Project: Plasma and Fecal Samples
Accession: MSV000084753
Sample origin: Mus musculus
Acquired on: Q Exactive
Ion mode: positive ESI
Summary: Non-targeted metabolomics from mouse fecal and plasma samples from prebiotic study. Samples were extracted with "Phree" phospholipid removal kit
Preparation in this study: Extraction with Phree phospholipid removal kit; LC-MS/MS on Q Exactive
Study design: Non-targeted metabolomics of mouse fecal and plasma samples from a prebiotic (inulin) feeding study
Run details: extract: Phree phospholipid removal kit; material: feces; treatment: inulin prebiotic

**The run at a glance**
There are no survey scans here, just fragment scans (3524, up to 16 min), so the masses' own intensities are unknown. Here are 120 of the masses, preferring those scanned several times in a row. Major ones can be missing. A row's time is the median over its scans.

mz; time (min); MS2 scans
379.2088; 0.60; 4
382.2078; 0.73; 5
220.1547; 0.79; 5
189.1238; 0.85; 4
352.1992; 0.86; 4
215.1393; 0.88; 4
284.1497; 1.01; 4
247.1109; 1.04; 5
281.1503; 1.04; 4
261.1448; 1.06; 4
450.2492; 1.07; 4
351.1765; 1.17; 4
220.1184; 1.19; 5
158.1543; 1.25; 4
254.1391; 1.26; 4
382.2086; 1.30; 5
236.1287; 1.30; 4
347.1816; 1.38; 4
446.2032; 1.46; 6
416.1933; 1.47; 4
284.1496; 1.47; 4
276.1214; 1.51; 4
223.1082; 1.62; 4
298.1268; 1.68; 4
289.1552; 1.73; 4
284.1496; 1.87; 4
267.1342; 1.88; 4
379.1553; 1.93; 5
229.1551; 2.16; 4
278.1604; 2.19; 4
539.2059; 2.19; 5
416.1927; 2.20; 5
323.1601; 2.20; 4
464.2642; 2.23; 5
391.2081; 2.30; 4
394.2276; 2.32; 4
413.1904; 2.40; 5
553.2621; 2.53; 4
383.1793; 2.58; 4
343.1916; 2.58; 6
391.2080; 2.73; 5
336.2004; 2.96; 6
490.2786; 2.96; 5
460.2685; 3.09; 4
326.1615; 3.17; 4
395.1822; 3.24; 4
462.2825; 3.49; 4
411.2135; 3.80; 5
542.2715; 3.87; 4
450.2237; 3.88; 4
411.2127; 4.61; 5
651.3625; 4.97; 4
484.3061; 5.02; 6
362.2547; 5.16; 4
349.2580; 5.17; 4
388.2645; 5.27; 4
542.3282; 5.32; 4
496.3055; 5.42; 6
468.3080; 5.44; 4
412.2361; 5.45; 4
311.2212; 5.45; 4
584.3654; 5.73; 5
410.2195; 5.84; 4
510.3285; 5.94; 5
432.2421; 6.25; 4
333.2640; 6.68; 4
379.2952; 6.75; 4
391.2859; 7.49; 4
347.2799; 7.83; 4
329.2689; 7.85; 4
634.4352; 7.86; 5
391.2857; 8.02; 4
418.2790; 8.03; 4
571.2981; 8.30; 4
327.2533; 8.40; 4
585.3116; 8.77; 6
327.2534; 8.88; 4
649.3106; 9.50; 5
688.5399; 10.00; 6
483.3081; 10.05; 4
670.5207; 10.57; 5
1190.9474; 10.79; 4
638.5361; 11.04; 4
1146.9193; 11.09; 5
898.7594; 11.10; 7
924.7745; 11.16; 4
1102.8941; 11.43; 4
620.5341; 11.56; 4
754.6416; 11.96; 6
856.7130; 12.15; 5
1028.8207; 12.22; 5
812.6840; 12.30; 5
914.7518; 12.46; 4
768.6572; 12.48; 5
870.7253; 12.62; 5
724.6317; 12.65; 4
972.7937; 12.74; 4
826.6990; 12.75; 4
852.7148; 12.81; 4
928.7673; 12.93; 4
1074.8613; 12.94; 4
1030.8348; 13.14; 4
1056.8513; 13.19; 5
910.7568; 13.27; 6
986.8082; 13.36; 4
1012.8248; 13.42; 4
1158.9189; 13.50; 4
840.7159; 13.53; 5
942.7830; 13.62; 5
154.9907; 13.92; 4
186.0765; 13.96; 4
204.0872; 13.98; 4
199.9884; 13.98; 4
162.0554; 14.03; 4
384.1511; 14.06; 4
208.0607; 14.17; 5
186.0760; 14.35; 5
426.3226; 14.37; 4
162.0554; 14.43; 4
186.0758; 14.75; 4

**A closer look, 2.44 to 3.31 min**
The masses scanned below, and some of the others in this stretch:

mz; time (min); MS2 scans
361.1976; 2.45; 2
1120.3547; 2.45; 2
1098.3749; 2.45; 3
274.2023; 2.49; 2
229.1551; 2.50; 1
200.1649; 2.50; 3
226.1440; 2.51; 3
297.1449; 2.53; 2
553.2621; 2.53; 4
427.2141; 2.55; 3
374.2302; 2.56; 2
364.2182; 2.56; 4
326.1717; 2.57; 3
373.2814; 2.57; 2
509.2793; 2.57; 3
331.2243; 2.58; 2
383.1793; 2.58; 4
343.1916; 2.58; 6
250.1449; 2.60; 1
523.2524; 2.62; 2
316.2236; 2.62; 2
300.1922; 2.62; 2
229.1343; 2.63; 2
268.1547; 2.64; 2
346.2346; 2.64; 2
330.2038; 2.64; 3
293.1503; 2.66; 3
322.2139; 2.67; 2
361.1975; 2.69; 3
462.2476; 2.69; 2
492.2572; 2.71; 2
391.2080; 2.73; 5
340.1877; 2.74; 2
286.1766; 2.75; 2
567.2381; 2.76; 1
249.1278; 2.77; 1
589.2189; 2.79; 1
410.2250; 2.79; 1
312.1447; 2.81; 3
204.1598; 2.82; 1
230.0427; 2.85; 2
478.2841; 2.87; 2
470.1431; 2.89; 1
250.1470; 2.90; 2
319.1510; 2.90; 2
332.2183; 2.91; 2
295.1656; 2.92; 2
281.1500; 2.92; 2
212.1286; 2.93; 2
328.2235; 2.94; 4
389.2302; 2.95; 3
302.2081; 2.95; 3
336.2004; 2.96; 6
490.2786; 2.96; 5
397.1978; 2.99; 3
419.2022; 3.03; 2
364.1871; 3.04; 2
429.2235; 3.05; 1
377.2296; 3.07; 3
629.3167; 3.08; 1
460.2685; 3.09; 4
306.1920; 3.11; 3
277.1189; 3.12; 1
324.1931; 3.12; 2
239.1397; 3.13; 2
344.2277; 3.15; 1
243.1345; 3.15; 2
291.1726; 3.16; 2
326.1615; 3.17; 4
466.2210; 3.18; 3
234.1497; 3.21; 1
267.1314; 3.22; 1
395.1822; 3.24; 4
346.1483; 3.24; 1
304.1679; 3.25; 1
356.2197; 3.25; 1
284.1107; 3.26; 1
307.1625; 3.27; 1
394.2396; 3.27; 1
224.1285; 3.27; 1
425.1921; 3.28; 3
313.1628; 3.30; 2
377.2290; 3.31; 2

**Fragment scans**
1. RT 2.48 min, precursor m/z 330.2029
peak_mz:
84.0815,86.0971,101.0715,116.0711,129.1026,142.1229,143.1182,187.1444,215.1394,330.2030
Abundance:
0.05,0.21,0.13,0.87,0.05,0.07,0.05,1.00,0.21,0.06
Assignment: Likely formula C15H27N3O5 ([M+H]+, ion C15H28N3O5+). Estimated probability 0.98.
Fragment ions: 330.2030 precursor; 215.1394 C10H19N2O3+ (C5H9NO2 lost); 187.1444 C9H19N2O2+ (C6H9NO3 lost); 143.1182 C7H15N2O+ (C8H13NO4 lost); 142.1229 C8H16NO+ (C7H12N2O4 lost); 129.1026 C6H13N2O+; 116.0711 C5H10NO2+; 101.0715 C4H9N2O+; 86.0971 C5H12N+; 84.0815 C5H10N+
Ranked candidates for C15H27N3O5 [M+H]+: Thr-Ile-Pro, CCC(C)C(NC(=O)C(N)C(C)O)C(=O)N1CCCC1C(=O)O 0.17; Thr-Leu-Pro, CC(C)CC(NC(=O)C(N)C(C)O)C(=O)N1CCCC1C(=O)O 0.09; not listed 0.74

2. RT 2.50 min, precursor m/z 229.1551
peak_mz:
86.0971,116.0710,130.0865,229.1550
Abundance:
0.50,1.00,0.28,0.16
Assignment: Tentatively H-Ile-Pro-OH, CCC(C)C(N)C(=O)N1CCCC1C(=O)O or a related isomer (C11H20N2O3, [M+H]+). Estimated probability 0.51.
Fragment ions: 229.1550 precursor; 130.0865 C6H12NO2+ (C5H9NO lost); 116.0710 C5H10NO2+ (C6H11NO lost); 86.0971 C5H12N+ (C6H9NO3 lost)
Ranked candidates for C11H20N2O3 [M+H]+: H-Ile-Pro-OH, CCC(C)C(N)C(=O)N1CCCC1C(=O)O 0.18; Leucylproline, CC(C)CC(N)C(=O)N1CCCC1C(=O)O 0.14; not listed 0.68

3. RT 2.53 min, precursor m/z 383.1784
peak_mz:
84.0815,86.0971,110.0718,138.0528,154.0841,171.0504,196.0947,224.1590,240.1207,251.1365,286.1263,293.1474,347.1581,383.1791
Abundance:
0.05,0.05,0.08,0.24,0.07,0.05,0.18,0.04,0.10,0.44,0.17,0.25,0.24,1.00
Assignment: Likely formula C16H28N2O7 ([M+Na]+, ion C16H28N2NaO7+). Estimated probability 0.88.
Fragment ions: 383.1791 precursor; 293.1474 C13H22N2NaO4+ (C3H6O3 lost); 286.1263 C11H21NNaO6+ (C5H7NO lost); 251.1365 C11H20N2NaO3+ (C5H8O4 lost); 240.1207 C10H19NNaO4+ (C6H9NO3 lost); 196.0947 C8H15NNaO3+ (C8H13NO4 lost); 171.0504 C4H11O7+; 154.0841 C6H13NNaO2+; 138.0528 C5H9NNaO2+; 86.0971 C5H12N+; 84.0815 C5H10N+

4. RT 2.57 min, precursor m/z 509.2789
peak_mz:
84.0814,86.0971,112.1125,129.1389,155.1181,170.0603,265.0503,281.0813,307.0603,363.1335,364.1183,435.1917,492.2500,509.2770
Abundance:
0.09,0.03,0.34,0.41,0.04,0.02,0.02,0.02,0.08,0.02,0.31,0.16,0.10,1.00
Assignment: Likely formula C28H36N4O5 ([M+H]+, ion C28H37N4O5+). A better scan would help confirm this. Estimated probability 0.76.
Fragment ions: 509.2770 precursor; 492.2500 C28H34N3O5+ (NH3 lost); 435.1917 C25H27N2O5+ (C3H10N2 lost); 364.1183 C21H18NO5+ (C7H19N3 lost); 363.1335 C21H19N2O4+ (C7H18N2O lost); 307.0603 C18H11O5+; 281.0813 C17H13O4+; 170.0603 C11H8NO+; 155.1181 C8H15N2O+; 129.1389 C7H17N2+; 112.1125 C7H14N+; 86.0971 C5H12N+; 84.0814 C5H10N+

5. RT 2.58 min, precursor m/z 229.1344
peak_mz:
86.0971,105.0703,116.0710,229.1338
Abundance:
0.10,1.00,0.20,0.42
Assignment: Tentative composition C14H17N2O+. Estimated probability 0.59.
Fragment ions: 229.1338 precursor; 105.0703 C8H9+ (C6H8N2O lost); 86.0971 C5H12N+ (C9H5NO lost)

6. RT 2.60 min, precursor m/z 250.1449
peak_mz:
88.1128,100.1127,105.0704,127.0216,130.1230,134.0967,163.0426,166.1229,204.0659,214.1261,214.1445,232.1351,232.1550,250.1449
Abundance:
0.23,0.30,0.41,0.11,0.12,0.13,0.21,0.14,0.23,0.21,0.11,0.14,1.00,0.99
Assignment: Tentative composition C14H20NO3+. This ion alone may not settle the call.

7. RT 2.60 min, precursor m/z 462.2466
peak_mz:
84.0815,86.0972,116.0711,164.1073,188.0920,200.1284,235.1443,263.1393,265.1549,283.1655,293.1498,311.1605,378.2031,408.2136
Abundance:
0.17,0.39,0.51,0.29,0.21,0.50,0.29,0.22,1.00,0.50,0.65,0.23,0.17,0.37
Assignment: Likely formula C20H35N3O9 ([M+H]+, ion C20H36N3O9+). A better scan would help confirm this. Estimated probability 0.73.
Fragment ions: 408.2136 C20H30N3O6+ (3 H2O lost); 378.2031 C19H28N3O5+; 311.1605 C15H23N2O5+ (C5H13NO4 lost); 283.1655 C14H23N2O4+ (C6H13NO5 lost); 265.1549 C14H21N2O3+ (C6H15NO6 lost); 235.1443 C13H19N2O2+; 200.1284 C10H18NO3+; 188.0920 C8H14NO4+; 164.1073 C10H14NO+; 116.0711 C5H10NO2+; 86.0972 C5H12N+; 84.0815 C5H10N+

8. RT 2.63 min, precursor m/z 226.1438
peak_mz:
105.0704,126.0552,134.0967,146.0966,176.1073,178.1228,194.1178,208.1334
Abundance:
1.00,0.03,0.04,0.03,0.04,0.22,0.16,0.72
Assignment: Likely formula C12H19NO3 ([M+H]+, ion C12H20NO3+). Estimated probability 0.99. Class: Benzene and substituted derivatives.
Fragment ions: 208.1334 C12H18NO2+ (H2O lost); 194.1178 C11H16NO2+ (CH4O lost); 178.1228 C11H16NO+ (CH4O2 lost); 176.1073 C11H14NO+; 105.0704 C8H9+ (C4H11NO3 lost)

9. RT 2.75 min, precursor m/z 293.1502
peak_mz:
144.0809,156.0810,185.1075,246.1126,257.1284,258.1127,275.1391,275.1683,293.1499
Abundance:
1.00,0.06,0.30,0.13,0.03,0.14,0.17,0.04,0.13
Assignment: Tentative composition C15H21N2O4+. Estimated probability 0.81.
Fragment ions: 293.1499 precursor; 275.1391 C15H19N2O3+ (H2O lost); 258.1127 C15H16NO3+ (H2O + NH3 lost); 246.1126 C14H16NO3+ (CH5NO lost); 185.1075 C12H13N2+ (C3H8O4 lost); 156.0810 C11H10N+ (C4H11NO4 lost); 144.0809 C10H10N+ (C5H11NO4 lost)

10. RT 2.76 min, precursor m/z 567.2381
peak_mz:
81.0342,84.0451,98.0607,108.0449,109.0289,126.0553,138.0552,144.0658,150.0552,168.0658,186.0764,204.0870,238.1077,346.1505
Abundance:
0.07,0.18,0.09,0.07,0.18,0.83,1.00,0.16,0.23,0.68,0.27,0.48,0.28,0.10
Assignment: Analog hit: (NAG)(DAM)-None | CC(=O)NC1C(OC2C(COC(C)=O)OC(O)C(NC(C)=O)C2OC(C)C(=O)O)OC(CO)C(O)C1O | [M+H]+ | delta +28.0313 | +C2H4. So [M+H]+ of C23H38N2O14. The scaffold is a hypothesis.
Fragment ions: 346.1505 C15H24NO8+; 238.1077 C12H16NO4+; 204.0870 C8H14NO5+; 186.0764 C8H12NO4+; 168.0658 C8H10NO3+; 150.0552 C8H8NO2+; 144.0658 C6H10NO3+; 138.0552 C7H8NO2+; 126.0553 C6H8NO2+

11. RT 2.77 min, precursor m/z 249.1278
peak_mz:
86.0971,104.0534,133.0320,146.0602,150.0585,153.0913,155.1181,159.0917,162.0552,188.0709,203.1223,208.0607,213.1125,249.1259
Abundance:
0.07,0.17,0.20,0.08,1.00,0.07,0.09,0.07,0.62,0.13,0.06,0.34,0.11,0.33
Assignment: Likely formula C10H20N2O3S ([M+H]+, ion C10H21N2O3S+). Estimated probability 0.99.
Fragment ions: 249.1259 precursor; 203.1223 C9H19N2OS+ (CH2O2 lost); 159.0917 C10H11N2+; 155.1181 C8H15N2O+ (C2H6O2S lost); 153.0913 C9H13O2+; 150.0585 C5H12NO2S+ (C5H9NO lost); 133.0320 C5H9O2S+ (C5H12N2O lost); 104.0534 C4H10NS+ (C6H11NO3 lost); 86.0971 C5H12N+ (C5H9NO3S lost)

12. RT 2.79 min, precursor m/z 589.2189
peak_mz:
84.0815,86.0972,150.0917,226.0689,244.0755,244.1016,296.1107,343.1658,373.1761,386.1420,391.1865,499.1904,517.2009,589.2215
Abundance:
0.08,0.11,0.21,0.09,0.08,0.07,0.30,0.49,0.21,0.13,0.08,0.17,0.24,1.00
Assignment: Comes out with scan 10, and the two masses fit one molecule, C23H38N2O14, as [M+H]+ there and [M+Na]+ here. So this ion is probably C23H38N2NaO14+.
Fragment ions: 589.2215 precursor; 517.2009 C20H34N2NaO12+ (C3H4O2 lost); 499.1904 C20H32N2NaO11+ (C3H6O3 lost); 386.1420 C15H25NNaO9+; 296.1107 C12H19NNaO6+; 244.0755 C17H10NO+; 226.0689 C8H13NNaO5+; 150.0917 C9H12NO+; 86.0972 C5H12N+; 84.0815 C5H10N+

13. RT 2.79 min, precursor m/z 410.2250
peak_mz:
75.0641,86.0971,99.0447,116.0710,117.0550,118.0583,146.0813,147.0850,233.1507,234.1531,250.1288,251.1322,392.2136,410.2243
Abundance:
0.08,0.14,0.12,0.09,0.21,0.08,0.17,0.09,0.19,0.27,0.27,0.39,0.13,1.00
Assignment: Losses from the precursor: H2O to 392.2136. Small ions: 146.0813 C6H12NO3+, 117.0550 C5H9O3+, 116.0710 C5H10NO2+, 99.0447 C5H7O2+, 86.0971 C5H12N+. Often a marker: 86.0971 (leucine or isoleucine immonium); isomers are possible.

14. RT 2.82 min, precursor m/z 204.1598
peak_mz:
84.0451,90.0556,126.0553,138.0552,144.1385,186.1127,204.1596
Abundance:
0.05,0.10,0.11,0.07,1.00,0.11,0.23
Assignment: Likely formula C10H21NO3 ([M+H]+, ion C10H22NO3+). Estimated probability 0.81.
Fragment ions: 204.1596 precursor; 144.1385 C8H18NO+ (C2H4O2 lost); 90.0556 C3H8NO2+ (C7H14O lost); 84.0451 C4H6NO+
Ranked candidates for C10H21NO3 [M+H]+: 3-(6-hydroxyhexylamino)butanoic acid, CC(CC(=O)O)NCCCCCCO 0.46; not listed 0.54

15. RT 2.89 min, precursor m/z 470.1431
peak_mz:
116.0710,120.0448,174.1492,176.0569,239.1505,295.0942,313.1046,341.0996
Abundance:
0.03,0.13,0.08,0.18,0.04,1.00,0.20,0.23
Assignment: Likely formula C20H19N7O7 ([M+H]+, ion C20H20N7O7+). Estimated probability 0.97. Class: Carboxylic acids and derivatives.
Fragment ions: 341.0996 C15H13N6O4+ (C5H7NO3 lost); 176.0569 C7H6N5O+; 120.0448 C7H6NO+
Ranked candidates for C20H19N7O7 [M+H]+: N=c1nc(O)c2nc(CN(C=O)c3ccc(C(=O)NC(CCC(=O)O)C(=O)O)cc3)cnc2[nH]1 0.45; not listed 0.55

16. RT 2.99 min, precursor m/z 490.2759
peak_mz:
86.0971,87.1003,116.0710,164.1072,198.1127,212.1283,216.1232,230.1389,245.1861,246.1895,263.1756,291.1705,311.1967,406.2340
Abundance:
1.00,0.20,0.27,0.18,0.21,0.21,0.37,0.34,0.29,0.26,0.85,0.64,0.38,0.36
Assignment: Likely formula C22H39N3O9 ([M+H]+, ion C22H40N3O9+). Estimated probability 0.90. Class: Carboxylic acids and derivatives.
Fragment ions: 406.2340 C21H32N3O5+; 311.1967 C16H27N2O4+ (C6H13NO5 lost); 263.1756 C15H23N2O2+; 245.1861 C12H25N2O3+; 230.1389 C11H20NO4+; 216.1232 C10H18NO4+; 212.1283 C11H18NO3+; 198.1127 C10H16NO3+; 164.1072 C10H14NO+; 116.0710 C5H10NO2+; 86.0971 C5H12N+

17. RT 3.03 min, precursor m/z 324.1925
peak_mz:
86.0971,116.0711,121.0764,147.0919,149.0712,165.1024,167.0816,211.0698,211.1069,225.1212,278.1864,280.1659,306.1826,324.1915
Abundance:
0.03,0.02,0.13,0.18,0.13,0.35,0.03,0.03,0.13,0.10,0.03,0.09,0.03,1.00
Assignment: Likely formula C16H25N3O4 ([M+H]+, ion C16H26N3O4+). Estimated probability 0.80.
Fragment ions: 324.1915 precursor; 306.1826 C16H24N3O3+ (H2O lost); 280.1659 C14H22N3O3+ (C2H4O lost); 278.1864 C15H24N3O2+ (CH2O2 lost); 167.0816 C8H11N2O2+ (C8H15NO2 lost); 165.1024 C9H13N2O+ (C7H13NO3 lost); 149.0712 C8H9N2O+ (C8H17NO3 lost); 147.0919 C9H11N2+ (C7H15NO4 lost); 121.0764 C7H9N2+; 116.0711 C5H10NO2+; 86.0971 C5H12N+

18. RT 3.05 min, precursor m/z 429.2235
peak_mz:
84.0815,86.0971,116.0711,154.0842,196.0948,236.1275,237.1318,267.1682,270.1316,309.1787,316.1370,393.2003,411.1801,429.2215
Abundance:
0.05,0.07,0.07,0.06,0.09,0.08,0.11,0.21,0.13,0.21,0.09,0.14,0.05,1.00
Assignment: Likely formula C18H34N2O8 ([M+Na]+, ion C18H34N2NaO8+). Estimated probability 0.92.
Fragment ions: 429.2215 precursor; 316.1370 C12H23NNaO7+ (C6H11NO lost); 309.1787 C14H26N2NaO4+ (C4H8O4 lost); 270.1316 C11H21NNaO5+ (C7H13NO3 lost); 267.1682 C12H24N2NaO3+ (C6H10O5 lost); 236.1275 C11H19NNaO3+ (C7H15NO5 lost); 196.0948 C8H15NNaO3+; 154.0842 C6H13NNaO2+; 116.0711 C5H10NO2+; 86.0971 C5H12N+; 84.0815 C5H10N+

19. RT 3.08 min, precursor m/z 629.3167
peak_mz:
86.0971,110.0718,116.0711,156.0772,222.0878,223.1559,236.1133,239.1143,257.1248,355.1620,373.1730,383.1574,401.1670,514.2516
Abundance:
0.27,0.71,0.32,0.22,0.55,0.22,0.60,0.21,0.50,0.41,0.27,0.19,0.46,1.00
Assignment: Likely formula C27H44N6O11 ([M+H]+, ion C27H45N6O11+). Estimated probability 0.95.
Fragment ions: 514.2516 C22H36N5O9+ (C5H9NO2 lost); 401.1670 C16H25N4O8+; 236.1133 C9H18NO6+; 223.1559 C11H19N4O+; 222.0878 C10H12N3O3+; 156.0772 C6H10N3O2+; 116.0711 C5H10NO2+; 110.0718 C5H8N3+; 86.0971 C5H12N+
Ranked candidates for C27H44N6O11 [M+H]+: CCC(C)C(NC(=O)C(Cc1cnc[nH]1)NC(=O)C(NCC(=O)C(O)C(O)C(O)CO)C(C)O)C(=O)N1CCCC1C(=O)O (in silico) 0.15; not listed 0.85

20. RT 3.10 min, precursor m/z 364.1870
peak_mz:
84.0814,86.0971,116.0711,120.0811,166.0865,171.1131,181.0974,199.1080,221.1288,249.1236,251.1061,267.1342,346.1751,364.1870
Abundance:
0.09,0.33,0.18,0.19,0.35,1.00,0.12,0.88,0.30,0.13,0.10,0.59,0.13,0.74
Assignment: Likely formula C18H25N3O5 ([M+H]+, ion C18H26N3O5+). Estimated probability 0.86.
Fragment ions: 364.1870 precursor; 267.1342 C13H19N2O4+ (C5H7NO lost); 249.1236 C13H17N2O3+ (C5H9NO2 lost); 221.1288 C12H17N2O2+ (C6H9NO3 lost); 199.1080 C9H15N2O3+ (C9H11NO2 lost); 181.0974 C9H13N2O2+ (C9H13NO3 lost); 171.1131 C8H15N2O2+ (C10H11NO3 lost); 166.0865 C9H12NO2+ (C9H14N2O3 lost); 120.0811 C8H10N+; 116.0711 C5H10NO2+; 86.0971 C5H12N+; 84.0814 C5H10N+
Ranked candidates for C18H25N3O5 [M+H]+: Pro-Thr-Phe, CC(O)C(NC(=O)C1CCCN1)C(=O)NC(Cc1ccccc1)C(=O)O 0.48; not listed 0.52

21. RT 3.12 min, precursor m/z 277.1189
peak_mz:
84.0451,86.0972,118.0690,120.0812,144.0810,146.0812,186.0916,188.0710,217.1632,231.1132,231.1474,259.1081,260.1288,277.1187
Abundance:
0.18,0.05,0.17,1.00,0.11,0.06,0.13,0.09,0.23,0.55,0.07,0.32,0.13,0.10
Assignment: Tentatively 3-(5-benzyl-3,6-dioxopiperazin-2-yl)propanoic acid, O=C(O)CCC1NC(=O)C(Cc2ccccc2)NC1=O or a related isomer (C14H16N2O4, [M+H]+). Estimated probability 0.61.
Fragment ions: 277.1187 precursor; 259.1081 C14H15N2O3+ (H2O lost); 231.1132 C13H15N2O2+ (CH2O2 lost); 188.0710 C11H10NO2+ (C3H7NO2 lost); 186.0916 C12H12NO+ (C2H5NO3 lost); 146.0812 C6H12NO3+ (C8H5NO lost); 144.0810 C10H10N+ (C4H7NO4 lost); 120.0812 C8H10N+ (C6H7NO4 lost); 86.0972 C5H12N+ (C9H5NO4 lost); 84.0451 C4H6NO+ (C10H11NO3 lost)

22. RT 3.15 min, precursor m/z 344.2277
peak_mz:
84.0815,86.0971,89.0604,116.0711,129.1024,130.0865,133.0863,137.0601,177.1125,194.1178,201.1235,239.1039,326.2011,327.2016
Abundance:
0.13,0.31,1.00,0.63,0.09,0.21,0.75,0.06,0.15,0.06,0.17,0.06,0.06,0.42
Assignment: The ion is C14H34NO8+. Estimated probability 1.00.
Fragment ions: 327.2016 C14H31O8+ (NH3 lost); 177.1125 C8H17O4+; 137.0601 C8H9O2+; 133.0863 C6H13O3+; 89.0604 C4H9O2+

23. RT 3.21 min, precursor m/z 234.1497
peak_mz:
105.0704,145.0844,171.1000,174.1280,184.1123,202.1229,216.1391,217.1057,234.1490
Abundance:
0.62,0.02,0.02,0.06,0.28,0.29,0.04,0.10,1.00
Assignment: The ion is C14H20NO2+. Estimated probability 0.97.
Fragment ions: 234.1490 precursor; 216.1391 C14H18NO+ (H2O lost); 202.1229 C13H16NO+ (CH4O lost); 184.1123 C13H14N+; 174.1280 C12H16N+ (C2H4O2 lost); 105.0704 C8H9+ (C6H11NO2 lost)

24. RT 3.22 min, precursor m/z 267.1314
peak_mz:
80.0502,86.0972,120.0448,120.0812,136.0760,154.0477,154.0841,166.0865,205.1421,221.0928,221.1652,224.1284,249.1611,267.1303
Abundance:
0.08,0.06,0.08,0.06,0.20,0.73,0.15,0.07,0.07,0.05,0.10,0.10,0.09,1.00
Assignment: Small ions: 86.0972 C5H12N+, 80.0502 C5H6N+.

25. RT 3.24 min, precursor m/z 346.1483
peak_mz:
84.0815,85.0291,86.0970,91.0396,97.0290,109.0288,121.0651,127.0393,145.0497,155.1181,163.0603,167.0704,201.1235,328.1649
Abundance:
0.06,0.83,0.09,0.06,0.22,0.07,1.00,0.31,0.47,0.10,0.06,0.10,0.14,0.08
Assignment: Likely formula C15H20O8 ([M+NH4]+, ion C15H24NO8+). Estimated probability 0.97.
Fragment ions: 167.0704 C9H11O3+ (C6H13NO5 lost); 163.0603 C6H11O5+ (C9H13NO3 lost); 145.0497 C6H9O4+; 127.0393 C6H7O3+; 121.0651 C8H9O+; 109.0288 C6H5O2+; 97.0290 C5H5O2+; 91.0396 C3H7O3+; 85.0291 C4H5O2+
Ranked candidates for C15H20O8 [M+NH4]+: 3-phenyllactyl-glucose, O=C(OC1OC(CO)C(O)C(O)C1O)C(O)Cc1ccccc1 0.14; O=C(O)C(Cc1ccccc1)OC1OC(CO)C(O)C(O)C1O (in silico) 0.06; O=C(O)C(COC1OC(CO)C(O)C(O)C1O)c1ccccc1 0.03; not listed 0.77

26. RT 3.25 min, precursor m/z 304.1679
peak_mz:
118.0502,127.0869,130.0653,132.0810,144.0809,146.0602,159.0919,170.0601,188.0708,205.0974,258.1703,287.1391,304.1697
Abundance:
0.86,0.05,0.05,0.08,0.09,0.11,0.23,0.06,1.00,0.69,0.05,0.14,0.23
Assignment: [M+H]+ of C16H21N3O3; probably Val-trp, CC(C)C(N)C(=O)NC(Cc1c[nH]c2ccccc12)C(=O)O or a near isomer. Estimated probability 0.74. Class: Carboxylic acids and derivatives.
Fragment ions: 304.1697 precursor; 287.1391 C16H19N2O3+ (NH3 lost); 205.0974 C11H13N2O2+ (C5H9NO lost); 188.0708 C11H10NO2+ (C5H12N2O lost); 170.0601 C11H8NO+ (C5H14N2O2 lost); 159.0919 C10H11N2+ (C6H11NO3 lost); 146.0602 C9H8NO+ (C7H14N2O2 lost); 144.0809 C10H10N+ (C6H12N2O3 lost); 132.0810 C9H10N+ (C7H12N2O3 lost); 130.0653 C9H8N+ (C7H14N2O3 lost); 127.0869 C6H11N2O+ (C10H11NO2 lost); 118.0502 C4H8NO3+ (C12H14N2 lost)
Ranked candidates for C16H21N3O3 [M+H]+: Val-trp, CC(C)C(N)C(=O)NC(Cc1c[nH]c2ccccc12)C(=O)O 0.24; tryptophylvaline, CC(C)C(NC(=O)C(N)Cc1c[nH]c2ccccc12)C(=O)O 0.09; not listed 0.67

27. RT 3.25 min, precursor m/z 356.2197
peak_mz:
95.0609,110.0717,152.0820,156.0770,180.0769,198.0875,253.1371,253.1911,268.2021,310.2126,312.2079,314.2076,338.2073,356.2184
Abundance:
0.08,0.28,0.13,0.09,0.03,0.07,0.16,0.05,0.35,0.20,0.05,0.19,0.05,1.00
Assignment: Tentative composition C17H30N3O5+. Estimated probability 0.60.
Fragment ions: 356.2184 precursor; 338.2073 C17H28N3O4+ (H2O lost); 314.2076 C15H28N3O4+ (C2H2O lost); 310.2126 C16H28N3O3+ (CH2O2 lost); 268.2021 C14H26N3O2+ (C3H4O3 lost); 253.1911 C14H25N2O2+ (C3H5NO3 lost); 198.0875 C8H12N3O3+ (C9H18O2 lost); 180.0769 C8H10N3O2+ (C9H20O3 lost); 156.0770 C6H10N3O2+; 152.0820 C7H10N3O+; 110.0717 C5H8N3+; 95.0609 C5H7N2+
Ranked candidates for C17H29N3O5 [M+H]+: N(alpha)-acetyl-N(tele)-(1,4-dihydroxynonan-3-yl)-histidine, CCCCCC(O)C(CCO)n1cnc(CC(NC(C)=O)C(=O)O)c1 0.41; not listed 0.59

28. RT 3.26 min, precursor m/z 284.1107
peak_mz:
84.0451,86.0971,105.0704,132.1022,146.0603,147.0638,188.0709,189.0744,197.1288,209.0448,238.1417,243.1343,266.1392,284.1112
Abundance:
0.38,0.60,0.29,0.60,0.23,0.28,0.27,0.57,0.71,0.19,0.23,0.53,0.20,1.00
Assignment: Small ions: 132.1022 C6H14NO2+, 105.0704 C8H9+, 86.0971 C5H12N+, 84.0451 C4H6NO+. Often a marker: 86.0971 (leucine or isoleucine immonium), 84.0451 (glutamate or glutamine fragment); isomers are possible.

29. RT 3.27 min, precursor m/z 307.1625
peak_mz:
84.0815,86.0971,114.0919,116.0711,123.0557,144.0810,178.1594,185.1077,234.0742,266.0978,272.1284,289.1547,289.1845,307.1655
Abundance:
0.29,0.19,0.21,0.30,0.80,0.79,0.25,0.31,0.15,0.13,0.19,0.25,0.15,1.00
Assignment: Small ions: 123.0557 C6H7N2O+, 116.0711 C5H10NO2+, 114.0919 C6H12NO+, 86.0971 C5H12N+, 84.0815 C5H10N+. Often a marker: 86.0971 (leucine or isoleucine immonium), 84.0815 (lysine or pipecolate immonium); isomers are possible.

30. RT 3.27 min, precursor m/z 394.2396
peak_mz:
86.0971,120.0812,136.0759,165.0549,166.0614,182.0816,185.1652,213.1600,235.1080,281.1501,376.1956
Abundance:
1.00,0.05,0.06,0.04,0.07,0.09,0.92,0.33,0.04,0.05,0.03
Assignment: Small ions: 120.0812 C8H10N+, 86.0971 C5H12N+. Often a marker: 86.0971 (leucine or isoleucine immonium); isomers are possible.

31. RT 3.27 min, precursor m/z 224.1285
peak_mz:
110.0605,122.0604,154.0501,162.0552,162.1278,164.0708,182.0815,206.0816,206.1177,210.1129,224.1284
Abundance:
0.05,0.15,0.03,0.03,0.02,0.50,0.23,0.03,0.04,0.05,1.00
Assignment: The ion is C12H18NO3+. Estimated probability 0.99.
Fragment ions: 224.1284 precursor; 210.1129 C11H16NO3+ (CH2 lost); 206.1177 C12H16NO2+ (H2O lost); 182.0815 C9H12NO3+ (C3H6 lost); 164.0708 C9H10NO2+ (C3H8O lost); 162.1278 C11H16N+ (CH2O3 lost); 162.0552 C9H8NO2+; 154.0501 C7H8NO3+ (C5H10 lost); 122.0604 C7H8NO+ (C5H10O2 lost); 110.0605 C6H8NO+ (C6H10O2 lost)

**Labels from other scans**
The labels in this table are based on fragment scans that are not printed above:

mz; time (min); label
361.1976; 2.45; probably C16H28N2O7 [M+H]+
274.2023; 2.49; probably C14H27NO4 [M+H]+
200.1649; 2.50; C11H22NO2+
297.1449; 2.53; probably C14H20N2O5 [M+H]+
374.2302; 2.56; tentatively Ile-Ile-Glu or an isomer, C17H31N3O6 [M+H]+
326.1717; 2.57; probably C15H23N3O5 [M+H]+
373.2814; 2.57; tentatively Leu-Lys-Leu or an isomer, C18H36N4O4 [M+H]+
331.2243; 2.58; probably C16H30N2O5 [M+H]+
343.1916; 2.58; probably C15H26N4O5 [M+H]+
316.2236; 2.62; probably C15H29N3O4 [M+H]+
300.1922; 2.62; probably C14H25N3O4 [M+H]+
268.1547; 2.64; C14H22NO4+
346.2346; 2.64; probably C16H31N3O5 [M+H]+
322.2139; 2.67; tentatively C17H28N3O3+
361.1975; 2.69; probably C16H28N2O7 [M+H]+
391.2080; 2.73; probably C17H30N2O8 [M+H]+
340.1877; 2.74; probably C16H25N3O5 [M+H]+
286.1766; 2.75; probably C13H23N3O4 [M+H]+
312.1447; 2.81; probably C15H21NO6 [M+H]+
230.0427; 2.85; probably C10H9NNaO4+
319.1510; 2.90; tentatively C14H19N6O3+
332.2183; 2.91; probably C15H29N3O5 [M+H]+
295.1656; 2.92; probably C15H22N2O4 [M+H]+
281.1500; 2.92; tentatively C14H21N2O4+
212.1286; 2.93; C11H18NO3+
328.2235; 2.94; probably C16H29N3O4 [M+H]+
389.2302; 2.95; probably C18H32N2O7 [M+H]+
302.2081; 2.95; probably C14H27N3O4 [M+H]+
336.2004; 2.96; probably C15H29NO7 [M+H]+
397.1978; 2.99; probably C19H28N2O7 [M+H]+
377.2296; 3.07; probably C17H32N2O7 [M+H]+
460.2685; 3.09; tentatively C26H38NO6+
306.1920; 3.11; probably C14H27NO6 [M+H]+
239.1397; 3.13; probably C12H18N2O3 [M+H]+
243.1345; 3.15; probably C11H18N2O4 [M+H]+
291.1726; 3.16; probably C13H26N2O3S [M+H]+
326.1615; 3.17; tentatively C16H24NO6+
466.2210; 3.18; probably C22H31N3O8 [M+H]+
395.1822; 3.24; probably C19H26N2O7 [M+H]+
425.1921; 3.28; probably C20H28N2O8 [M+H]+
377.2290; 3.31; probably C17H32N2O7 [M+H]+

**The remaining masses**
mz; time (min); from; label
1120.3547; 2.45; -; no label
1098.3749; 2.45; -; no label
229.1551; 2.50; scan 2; tentatively H-Ile-Pro-OH or an isomer, C11H20N2O3 [M+H]+
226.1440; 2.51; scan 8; probably C12H19NO3 [M+H]+
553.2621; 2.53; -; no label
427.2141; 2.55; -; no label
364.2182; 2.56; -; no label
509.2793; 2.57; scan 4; probably C28H36N4O5 [M+H]+
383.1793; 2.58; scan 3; probably C16H28N2O7 [M+Na]+
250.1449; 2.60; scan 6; tentatively C14H20NO3+
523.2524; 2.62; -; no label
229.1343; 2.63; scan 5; tentatively C14H17N2O+
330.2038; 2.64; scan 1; probably C15H27N3O5 [M+H]+
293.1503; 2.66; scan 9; tentatively C15H21N2O4+
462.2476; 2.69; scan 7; probably C20H35N3O9 [M+H]+
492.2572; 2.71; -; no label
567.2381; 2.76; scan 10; probably C23H38N2O14 [M+H]+
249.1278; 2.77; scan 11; probably C10H20N2O3S [M+H]+
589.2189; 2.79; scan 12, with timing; probably [M+Na]+ of the molecule that gives 567.2381 (C23H38N2O14)
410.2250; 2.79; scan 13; no label
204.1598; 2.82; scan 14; probably C10H21NO3 [M+H]+
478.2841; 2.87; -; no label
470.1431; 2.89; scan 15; probably C20H19N7O7 [M+H]+
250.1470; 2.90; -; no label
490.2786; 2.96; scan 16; probably C22H39N3O9 [M+H]+
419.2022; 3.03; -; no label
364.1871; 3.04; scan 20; probably C18H25N3O5 [M+H]+
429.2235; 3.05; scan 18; probably C18H34N2O8 [M+Na]+
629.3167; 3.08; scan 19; probably C27H44N6O11 [M+H]+
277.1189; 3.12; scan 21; tentatively 3-(5-benzyl-3,6-dioxopiperazin-2-yl)propanoic acid or an isomer, C14H16N2O4 [M+H]+
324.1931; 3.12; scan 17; probably C16H25N3O4 [M+H]+
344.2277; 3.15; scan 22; C14H34NO8+
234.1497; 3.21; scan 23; C14H20NO2+
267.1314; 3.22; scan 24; no label
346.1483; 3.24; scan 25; probably C15H20O8 [M+NH4]+
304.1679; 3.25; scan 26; likely Val-trp or an isomer, C16H21N3O3 [M+H]+
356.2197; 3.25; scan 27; tentatively C17H30N3O5+
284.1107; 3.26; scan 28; no label
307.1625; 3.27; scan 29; no label
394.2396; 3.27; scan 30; no label
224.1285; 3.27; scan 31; C12H18NO3+
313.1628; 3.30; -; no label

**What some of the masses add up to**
- At 2.76 min, 2 masses probably come from one molecule, C23H38N2O14: 567.2381 [M+H]+ and 589.2189 [M+Na]+.